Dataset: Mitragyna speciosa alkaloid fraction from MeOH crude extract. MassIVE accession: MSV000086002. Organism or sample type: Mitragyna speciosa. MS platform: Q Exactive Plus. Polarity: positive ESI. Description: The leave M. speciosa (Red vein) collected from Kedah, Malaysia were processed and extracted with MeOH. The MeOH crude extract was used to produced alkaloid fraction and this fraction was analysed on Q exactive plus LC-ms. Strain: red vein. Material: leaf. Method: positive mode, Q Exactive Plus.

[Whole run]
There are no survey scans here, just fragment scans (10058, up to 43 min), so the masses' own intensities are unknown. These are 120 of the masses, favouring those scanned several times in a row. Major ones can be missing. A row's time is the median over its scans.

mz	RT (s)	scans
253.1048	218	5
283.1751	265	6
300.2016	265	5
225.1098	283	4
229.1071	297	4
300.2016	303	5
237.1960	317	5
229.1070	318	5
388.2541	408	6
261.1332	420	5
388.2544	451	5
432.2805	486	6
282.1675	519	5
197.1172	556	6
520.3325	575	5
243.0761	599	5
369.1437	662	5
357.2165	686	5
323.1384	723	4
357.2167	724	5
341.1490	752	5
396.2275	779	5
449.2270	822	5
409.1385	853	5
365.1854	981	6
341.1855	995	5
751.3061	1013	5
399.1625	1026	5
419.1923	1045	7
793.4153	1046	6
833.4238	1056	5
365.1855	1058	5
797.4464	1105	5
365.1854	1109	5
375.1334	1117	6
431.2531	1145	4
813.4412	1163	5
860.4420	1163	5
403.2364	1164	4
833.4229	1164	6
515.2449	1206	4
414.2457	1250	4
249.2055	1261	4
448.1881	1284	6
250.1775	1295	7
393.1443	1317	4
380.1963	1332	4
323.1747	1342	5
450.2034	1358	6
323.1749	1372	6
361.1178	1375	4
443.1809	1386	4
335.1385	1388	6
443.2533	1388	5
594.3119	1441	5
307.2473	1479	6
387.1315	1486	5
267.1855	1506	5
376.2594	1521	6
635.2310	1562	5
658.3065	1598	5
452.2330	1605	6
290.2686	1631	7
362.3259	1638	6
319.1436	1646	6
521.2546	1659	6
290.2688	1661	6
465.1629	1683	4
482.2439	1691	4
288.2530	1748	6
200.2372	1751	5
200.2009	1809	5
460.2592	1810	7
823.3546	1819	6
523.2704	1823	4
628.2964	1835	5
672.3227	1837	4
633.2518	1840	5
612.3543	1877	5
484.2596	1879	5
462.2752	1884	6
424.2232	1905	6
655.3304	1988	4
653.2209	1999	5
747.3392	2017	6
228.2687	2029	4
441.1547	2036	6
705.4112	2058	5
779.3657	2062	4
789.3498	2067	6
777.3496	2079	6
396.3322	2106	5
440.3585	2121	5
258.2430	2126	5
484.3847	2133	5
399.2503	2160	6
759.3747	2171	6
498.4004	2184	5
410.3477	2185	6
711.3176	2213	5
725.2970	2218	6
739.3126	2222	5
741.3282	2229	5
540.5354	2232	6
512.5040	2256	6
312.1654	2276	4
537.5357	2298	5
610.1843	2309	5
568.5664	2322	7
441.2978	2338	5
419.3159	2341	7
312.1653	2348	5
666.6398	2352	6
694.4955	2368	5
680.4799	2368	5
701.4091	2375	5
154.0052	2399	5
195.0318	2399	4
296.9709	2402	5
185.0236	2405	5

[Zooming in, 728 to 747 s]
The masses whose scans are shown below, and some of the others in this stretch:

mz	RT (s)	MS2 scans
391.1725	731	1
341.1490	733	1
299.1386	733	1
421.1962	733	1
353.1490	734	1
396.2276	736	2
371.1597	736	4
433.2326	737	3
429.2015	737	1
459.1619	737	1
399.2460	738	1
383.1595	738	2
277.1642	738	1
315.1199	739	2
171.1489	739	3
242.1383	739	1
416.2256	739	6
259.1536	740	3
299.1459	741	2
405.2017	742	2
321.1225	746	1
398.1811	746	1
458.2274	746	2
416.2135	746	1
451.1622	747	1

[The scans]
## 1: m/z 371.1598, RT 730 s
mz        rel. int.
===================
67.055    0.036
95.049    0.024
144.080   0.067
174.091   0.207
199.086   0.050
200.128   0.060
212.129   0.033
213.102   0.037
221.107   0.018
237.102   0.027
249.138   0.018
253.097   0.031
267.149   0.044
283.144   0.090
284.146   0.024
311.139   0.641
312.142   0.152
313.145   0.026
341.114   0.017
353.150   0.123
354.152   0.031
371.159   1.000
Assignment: Tentative composition C20H23N2O5+.
Peaks: 67.055 C5H7+; 144.080 C10H10N+; 174.091 C11H12NO+; 199.086 C12H11N2O+; 200.128 C10H18NO3+; 212.129 C11H18NO3+; 213.102 C13H13N2O+; 237.102 C15H13N2O+; 253.097 C15H13N2O2+; 267.149 C17H19N2O+; 283.144 C17H19N2O2+; 311.139 C18H19N2O3+; 353.150 C20H21N2O4+; 371.159 C20H23N2O5+ (precursor)

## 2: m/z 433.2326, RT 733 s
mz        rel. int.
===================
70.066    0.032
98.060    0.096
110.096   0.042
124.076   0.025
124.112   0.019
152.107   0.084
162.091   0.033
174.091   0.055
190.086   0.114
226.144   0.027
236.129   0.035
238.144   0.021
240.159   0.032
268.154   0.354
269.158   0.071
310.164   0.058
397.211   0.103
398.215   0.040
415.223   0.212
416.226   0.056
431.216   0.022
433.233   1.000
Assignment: C23H33N2O6+; most likely C23H32N2O6 as [M+H]+. No structure assigned.
Peaks: 70.066 C4H8N+; 98.060 C5H8NO+; 110.096 C7H12N+; 124.076 C7H10NO+; 124.112 C8H14N+; 152.107 C9H14NO+; 162.091 C10H12NO+; 174.091 C11H12NO+; 190.086 C11H12NO2+; 226.144 C12H20NO3+; 236.129 C13H18NO3+; 238.144 C13H20NO3+; 240.159 C13H22NO3+; 268.154 C14H22NO4+; 310.164 C16H24NO5+; 397.211 C23H29N2O4+; 415.223 C23H31N2O5+; 433.233 C23H33N2O6+ (precursor)
Chance of each structure for C23H32N2O6 [M+H]+: CCC1CN2CCC3(O)c4c(cccc4OC)NC3(O)C2CC1C(=COC)C(=O)OC: 0.18; not listed: 0.82

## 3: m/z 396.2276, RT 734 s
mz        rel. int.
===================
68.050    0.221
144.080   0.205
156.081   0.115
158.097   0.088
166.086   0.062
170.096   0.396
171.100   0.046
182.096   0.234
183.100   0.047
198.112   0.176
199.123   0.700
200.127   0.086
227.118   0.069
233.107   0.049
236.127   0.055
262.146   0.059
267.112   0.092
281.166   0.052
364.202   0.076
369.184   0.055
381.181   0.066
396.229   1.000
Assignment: C23H30N3O3+; most likely C23H29N3O3 as [M+H]+. No structure assigned.
Peaks: 68.050 C4H6N+; 144.080 C10H10N+; 156.081 C11H10N+; 158.097 C11H12N+; 166.086 C9H12NO2+; 170.096 C12H12N+; 182.096 C13H12N+; 198.112 C10H16NO3+; 199.123 C13H15N2+; 227.118 C14H15N2O+; 233.107 C16H13N2+; 236.127 C13H18NO3+; 267.112 C16H15N2O2+; 281.166 C18H21N2O+; 364.202 C22H26N3O2+; 396.229 C23H30N3O3+ (precursor)

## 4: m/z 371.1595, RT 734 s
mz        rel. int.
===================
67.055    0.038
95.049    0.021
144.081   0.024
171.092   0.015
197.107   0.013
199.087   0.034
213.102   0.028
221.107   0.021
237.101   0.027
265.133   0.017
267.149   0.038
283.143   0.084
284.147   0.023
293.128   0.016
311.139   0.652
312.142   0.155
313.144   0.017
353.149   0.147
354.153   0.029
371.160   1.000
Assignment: Tentative composition C20H23N2O5+.
Peaks: 67.055 C5H7+; 199.087 C12H11N2O+; 213.102 C13H13N2O+; 267.149 C17H19N2O+; 283.143 C17H19N2O2+; 311.139 C18H19N2O3+; 353.149 C20H21N2O4+; 371.160 C20H23N2O5+ (precursor)

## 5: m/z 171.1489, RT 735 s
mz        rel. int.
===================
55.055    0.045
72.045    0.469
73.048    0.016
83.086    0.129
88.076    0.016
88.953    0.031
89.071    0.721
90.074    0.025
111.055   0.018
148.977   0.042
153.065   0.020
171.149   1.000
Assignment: C9H19N2O+; most likely C9H18N2O as [M+H]+. No structure assigned.
Peaks: 55.055 C4H7+; 72.045 C3H6NO+; 83.086 C6H11+; 89.071 C3H9N2O+; 171.149 C9H19N2O+ (precursor)
Chance of each structure for C9H18N2O [M+H]+: 3-Cyclohexyl-1,1-dimethylurea, CN(C)C(=O)NC1CCCCC1: 0.14; not listed: 0.86

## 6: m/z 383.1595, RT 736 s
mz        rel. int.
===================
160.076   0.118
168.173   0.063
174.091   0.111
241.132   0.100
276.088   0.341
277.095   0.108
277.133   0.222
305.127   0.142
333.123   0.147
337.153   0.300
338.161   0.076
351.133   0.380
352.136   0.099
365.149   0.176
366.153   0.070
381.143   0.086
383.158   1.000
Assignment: Tentative composition C21H23N2O5+.
Peaks: 160.076 C10H10NO+; 174.091 C11H12NO+; 276.088 C14H14NO5+; 277.095 C14H15NO5+•; 277.133 C18H17N2O+; 305.127 C16H19NO5+•; 333.123 C20H17N2O3+; 337.153 C20H21N2O3+; 338.161 C20H22N2O3+•; 351.133 C20H19N2O4+; 365.149 C21H21N2O4+; 383.158 C21H23N2O5+ (precursor)

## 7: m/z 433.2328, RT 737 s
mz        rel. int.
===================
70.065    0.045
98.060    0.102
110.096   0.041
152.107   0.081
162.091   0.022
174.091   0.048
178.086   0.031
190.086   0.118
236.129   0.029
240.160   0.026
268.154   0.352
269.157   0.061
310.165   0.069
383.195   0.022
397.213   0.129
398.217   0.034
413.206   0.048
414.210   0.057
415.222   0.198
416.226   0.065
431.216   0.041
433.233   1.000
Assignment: C23H33N2O6+; most likely C23H32N2O6 as [M+H]+. No structure assigned. Class: Indoles and derivatives.
Peaks: 70.065 C4H8N+; 98.060 C5H8NO+; 110.096 C7H12N+; 152.107 C9H14NO+; 162.091 C10H12NO+; 174.091 C11H12NO+; 178.086 C10H12NO2+; 190.086 C11H12NO2+; 236.129 C13H18NO3+; 240.160 C13H22NO3+; 268.154 C14H22NO4+; 310.165 C16H24NO5+; 383.195 C22H27N2O4+; 397.213 C23H29N2O4+; 415.222 C23H31N2O5+; 433.233 C23H33N2O6+ (precursor)
Chance of each structure for C23H32N2O6 [M+H]+: CCC1CN2CCC3(O)c4c(cccc4OC)NC3(O)C2CC1C(=COC)C(=O)OC: 0.18; not listed: 0.82

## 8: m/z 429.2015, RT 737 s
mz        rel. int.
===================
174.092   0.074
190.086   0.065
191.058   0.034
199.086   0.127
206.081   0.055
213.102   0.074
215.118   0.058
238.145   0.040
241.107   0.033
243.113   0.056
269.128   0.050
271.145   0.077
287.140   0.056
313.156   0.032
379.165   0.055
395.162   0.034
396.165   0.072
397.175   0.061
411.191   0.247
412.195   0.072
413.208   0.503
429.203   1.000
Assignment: C23H29N2O6+; most likely C23H28N2O6 as [M+H]+. No structure assigned.
Peaks: 174.092 C11H12NO+; 190.086 C11H12NO2+; 199.086 C12H11N2O+; 206.081 C11H12NO3+; 213.102 C13H13N2O+; 215.118 C13H15N2O+; 238.145 C13H20NO3+; 241.107 C12H17O5+; 243.113 C14H15N2O2+; 269.128 C16H17N2O2+; 271.145 C16H19N2O2+; 287.140 C16H19N2O3+; 313.156 C18H21N2O3+; 379.165 C22H23N2O4+; 395.162 C22H23N2O5+; 397.175 C22H25N2O5+; 411.191 C23H27N2O5+; 429.203 C23H29N2O6+ (precursor)

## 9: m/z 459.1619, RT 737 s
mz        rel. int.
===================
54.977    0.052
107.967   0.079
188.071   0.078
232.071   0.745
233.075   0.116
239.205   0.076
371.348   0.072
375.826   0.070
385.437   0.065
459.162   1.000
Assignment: Tentative composition C22H28NaO9+.
Peaks: 232.071 C11H13NaO4+•; 459.162 C22H28NaO9+ (precursor)
Chance of each structure for C22H28O9 [M+Na]+: COc1cc(C(O)C(CO)Oc2c(OC)cc(C=CCO)cc2OC)cc(OC)c1O: 0.30; not listed: 0.70

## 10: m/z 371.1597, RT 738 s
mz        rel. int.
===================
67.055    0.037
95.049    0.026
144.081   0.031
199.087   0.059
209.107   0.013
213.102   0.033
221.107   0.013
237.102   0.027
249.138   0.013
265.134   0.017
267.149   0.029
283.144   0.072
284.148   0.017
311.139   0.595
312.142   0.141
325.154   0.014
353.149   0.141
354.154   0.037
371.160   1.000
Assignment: Tentative composition C20H23N2O5+.
Peaks: 67.055 C5H7+; 95.049 C6H7O+; 144.081 C10H10N+; 199.087 C12H11N2O+; 213.102 C13H13N2O+; 237.102 C15H13N2O+; 267.149 C17H19N2O+; 283.144 C17H19N2O2+; 311.139 C18H19N2O3+; 353.149 C20H21N2O4+; 371.160 C20H23N2O5+ (precursor)

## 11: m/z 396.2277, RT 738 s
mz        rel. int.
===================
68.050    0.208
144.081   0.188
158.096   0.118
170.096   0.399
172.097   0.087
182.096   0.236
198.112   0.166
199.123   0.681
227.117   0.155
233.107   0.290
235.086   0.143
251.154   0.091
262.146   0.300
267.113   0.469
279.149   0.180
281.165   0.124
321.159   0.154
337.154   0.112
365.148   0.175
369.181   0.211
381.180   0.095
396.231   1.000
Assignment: C23H30N3O3+; most likely C23H29N3O3 as [M+H]+. No structure assigned.
Peaks: 68.050 C4H6N+; 144.081 C10H10N+; 158.096 C11H12N+; 170.096 C12H12N+; 172.097 C8H14NO3+; 182.096 C13H12N+; 198.112 C10H16NO3+; 199.123 C13H15N2+; 227.117 C14H15N2O+; 233.107 C16H13N2+; 235.086 C15H11N2O+; 251.154 C17H19N2+; 262.146 C18H18N2+•; 267.113 C16H15N2O2+; 279.149 C18H19N2O+; 281.165 C18H21N2O+; 321.159 C20H21N2O2+; 337.154 C20H21N2O3+; 396.231 C23H30N3O3+ (precursor)

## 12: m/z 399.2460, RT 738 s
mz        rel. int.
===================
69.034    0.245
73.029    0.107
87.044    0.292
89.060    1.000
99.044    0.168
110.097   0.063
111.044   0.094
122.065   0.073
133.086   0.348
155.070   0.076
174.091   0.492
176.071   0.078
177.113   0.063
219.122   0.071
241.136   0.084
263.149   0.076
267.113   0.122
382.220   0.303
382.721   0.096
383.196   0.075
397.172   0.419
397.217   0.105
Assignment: Mass differences fit NH3 to 382.220. Small ions: 110.097 C7H12N+, 99.044 C5H7O2+, 89.060 C4H9O2+, 87.044 C4H7O2+, 73.029 C3H5O2+, 69.034 C4H5O+. Often a marker: 89.060 (polyethylene glycol unit); isomers are possible.

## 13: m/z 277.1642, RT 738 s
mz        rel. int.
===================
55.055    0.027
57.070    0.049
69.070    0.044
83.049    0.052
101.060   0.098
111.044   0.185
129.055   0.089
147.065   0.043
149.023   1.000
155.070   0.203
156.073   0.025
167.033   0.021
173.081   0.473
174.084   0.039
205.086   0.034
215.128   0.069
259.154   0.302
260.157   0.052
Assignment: Mass differences fit H2O to 259.154. Small ions: 101.060 C5H9O2+, 83.049 C5H7O+.

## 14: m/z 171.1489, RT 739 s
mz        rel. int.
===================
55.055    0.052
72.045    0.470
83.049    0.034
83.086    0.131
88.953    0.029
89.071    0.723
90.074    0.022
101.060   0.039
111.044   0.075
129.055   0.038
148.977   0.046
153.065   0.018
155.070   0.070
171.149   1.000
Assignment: Tentatively 3-Cyclohexyl-1,1-dimethylurea, CN(C)C(=O)NC1CCCCC1 or a related isomer (C9H18N2O, [M+H]+).
Peaks: 55.055 C4H7+; 72.045 C3H6NO+; 83.049 C5H7O+; 83.086 C6H11+; 89.071 C3H9N2O+; 171.149 C9H19N2O+ (precursor)
Chance of each structure for C9H18N2O [M+H]+: 3-Cyclohexyl-1,1-dimethylurea, CN(C)C(=O)NC1CCCCC1: 0.32; not listed: 0.68

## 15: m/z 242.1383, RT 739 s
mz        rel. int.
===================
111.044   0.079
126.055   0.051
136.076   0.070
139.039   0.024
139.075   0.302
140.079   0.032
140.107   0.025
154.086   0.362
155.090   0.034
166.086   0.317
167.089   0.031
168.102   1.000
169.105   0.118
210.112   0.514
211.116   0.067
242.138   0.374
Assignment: Composition C12H20NO4+; not identified further.
Peaks: 111.044 C6H7O2+; 126.055 C6H8NO2+; 136.076 C8H10NO+; 139.075 C8H11O2+; 154.086 C8H12NO2+; 166.086 C9H12NO2+; 168.102 C9H14NO2+; 210.112 C11H16NO3+; 242.138 C12H20NO4+ (precursor)

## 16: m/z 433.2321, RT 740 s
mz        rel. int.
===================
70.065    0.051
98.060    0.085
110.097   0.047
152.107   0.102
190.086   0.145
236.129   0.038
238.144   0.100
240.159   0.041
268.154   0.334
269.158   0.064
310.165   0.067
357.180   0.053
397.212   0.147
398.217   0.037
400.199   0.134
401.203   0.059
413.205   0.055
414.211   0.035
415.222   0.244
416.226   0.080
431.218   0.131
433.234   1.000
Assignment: C23H33N2O6+; most likely C23H32N2O6 as [M+H]+. No structure assigned.
Peaks: 70.065 C4H8N+; 98.060 C5H8NO+; 110.097 C7H12N+; 152.107 C9H14NO+; 190.086 C11H12NO2+; 236.129 C13H18NO3+; 238.144 C13H20NO3+; 240.159 C13H22NO3+; 268.154 C14H22NO4+; 310.165 C16H24NO5+; 357.180 C20H25N2O4+; 397.212 C23H29N2O4+; 400.199 C22H28N2O5+•; 415.222 C23H31N2O5+; 433.234 C23H33N2O6+ (precursor)
Chance of each structure for C23H32N2O6 [M+H]+: CCC1CN2CCC3(O)c4c(cccc4OC)NC3(O)C2CC1C(=COC)C(=O)OC: 0.18; not listed: 0.82

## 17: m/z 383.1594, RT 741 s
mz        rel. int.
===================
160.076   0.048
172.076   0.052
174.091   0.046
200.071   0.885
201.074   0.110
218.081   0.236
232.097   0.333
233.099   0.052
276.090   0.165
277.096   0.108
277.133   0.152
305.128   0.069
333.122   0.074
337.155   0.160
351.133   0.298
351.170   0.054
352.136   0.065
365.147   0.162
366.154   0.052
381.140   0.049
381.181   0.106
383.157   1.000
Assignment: Formula candidates: C13H27N4O7S+, score 0.13. Mass differences fit CH4O to 351.133, CH2O2 to 337.155.

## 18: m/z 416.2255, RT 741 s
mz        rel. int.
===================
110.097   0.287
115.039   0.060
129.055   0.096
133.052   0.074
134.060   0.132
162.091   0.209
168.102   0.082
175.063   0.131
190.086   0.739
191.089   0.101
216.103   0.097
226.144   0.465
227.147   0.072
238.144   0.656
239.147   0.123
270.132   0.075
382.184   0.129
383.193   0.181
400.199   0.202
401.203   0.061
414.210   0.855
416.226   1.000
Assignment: Formula candidates: C24H34NO3S+, score 0.61. The first would be C24H33NO3S as [M+H]+. Under C24H34NO3S+: assigned ions: 382.184 C23H28NO2S+, 270.132 C17H20NS+, 238.144 C13H20NO3+, 226.144 C12H20NO3+, 190.086 C11H12NO2+, 168.102 C9H14NO2+, 162.091 C10H12NO+, 134.060 C8H8NO+, 129.055 C6H9O3+, 115.039 C5H7O3+, 110.097 C7H12N+.

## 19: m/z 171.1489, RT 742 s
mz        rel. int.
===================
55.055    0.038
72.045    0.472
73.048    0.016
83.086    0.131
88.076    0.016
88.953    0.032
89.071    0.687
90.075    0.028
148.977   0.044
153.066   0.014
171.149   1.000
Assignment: C9H19N2O+; most likely C9H18N2O as [M+H]+. No structure assigned.
Peaks: 55.055 C4H7+; 72.045 C3H6NO+; 83.086 C6H11+; 89.071 C3H9N2O+; 171.149 C9H19N2O+ (precursor)
Chance of each structure for C9H18N2O [M+H]+: 3-Cyclohexyl-1,1-dimethylurea, CN(C)C(=O)NC1CCCCC1: 0.14; not listed: 0.86

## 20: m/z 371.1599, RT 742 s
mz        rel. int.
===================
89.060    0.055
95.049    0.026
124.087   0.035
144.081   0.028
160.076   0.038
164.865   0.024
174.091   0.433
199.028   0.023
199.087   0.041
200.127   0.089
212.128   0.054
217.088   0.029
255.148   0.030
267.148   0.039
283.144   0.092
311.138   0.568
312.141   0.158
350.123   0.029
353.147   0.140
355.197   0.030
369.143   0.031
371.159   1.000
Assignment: Tentative composition C20H23N2O5+.
Peaks: 95.049 C6H7O+; 144.081 C10H10N+; 160.076 C10H10NO+; 174.091 C11H12NO+; 199.087 C12H11N2O+; 200.127 C10H18NO3+; 212.128 C11H18NO3+; 255.148 C16H19N2O+; 283.144 C17H19N2O2+; 311.138 C18H19N2O3+; 371.159 C20H23N2O5+ (precursor)

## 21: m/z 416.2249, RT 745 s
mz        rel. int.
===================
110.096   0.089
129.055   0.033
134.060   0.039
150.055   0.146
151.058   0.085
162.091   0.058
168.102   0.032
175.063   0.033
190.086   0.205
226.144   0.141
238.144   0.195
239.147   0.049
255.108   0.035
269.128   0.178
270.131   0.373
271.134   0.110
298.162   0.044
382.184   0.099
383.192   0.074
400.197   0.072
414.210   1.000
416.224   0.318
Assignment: Formula candidates: C24H34NO3S+, score 0.41. Small ions: 110.096 C7H12N+.

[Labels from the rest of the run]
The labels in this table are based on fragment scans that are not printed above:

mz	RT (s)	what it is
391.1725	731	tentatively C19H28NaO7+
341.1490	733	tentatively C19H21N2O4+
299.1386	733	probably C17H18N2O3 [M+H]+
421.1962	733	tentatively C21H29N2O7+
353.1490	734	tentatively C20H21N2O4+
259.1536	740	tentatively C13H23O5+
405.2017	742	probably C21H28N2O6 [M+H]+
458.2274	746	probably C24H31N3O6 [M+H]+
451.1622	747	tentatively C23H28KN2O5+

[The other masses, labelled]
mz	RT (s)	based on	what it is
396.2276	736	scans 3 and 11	probably C23H29N3O3 [M+H]+
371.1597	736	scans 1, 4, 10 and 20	tentatively C20H23N2O5+
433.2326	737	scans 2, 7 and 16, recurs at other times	probably C23H32N2O6 [M+H]+ (perhaps background, or a peak's tail)
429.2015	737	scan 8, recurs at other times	probably C23H28N2O6 [M+H]+ (perhaps background, or a peak's tail)
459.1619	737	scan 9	tentatively C22H28NaO9+
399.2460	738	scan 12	unknown
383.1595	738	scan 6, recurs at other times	tentatively C21H23N2O5+ (perhaps background, or a peak's tail)
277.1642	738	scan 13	unknown
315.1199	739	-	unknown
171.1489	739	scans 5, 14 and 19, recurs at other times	tentatively 3-Cyclohexyl-1,1-dimethylurea or an isomer, C9H18N2O [M+H]+ (perhaps background, or a peak's tail)
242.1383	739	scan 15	C12H20NO4+
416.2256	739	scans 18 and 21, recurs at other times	unknown (perhaps background, or a peak's tail)
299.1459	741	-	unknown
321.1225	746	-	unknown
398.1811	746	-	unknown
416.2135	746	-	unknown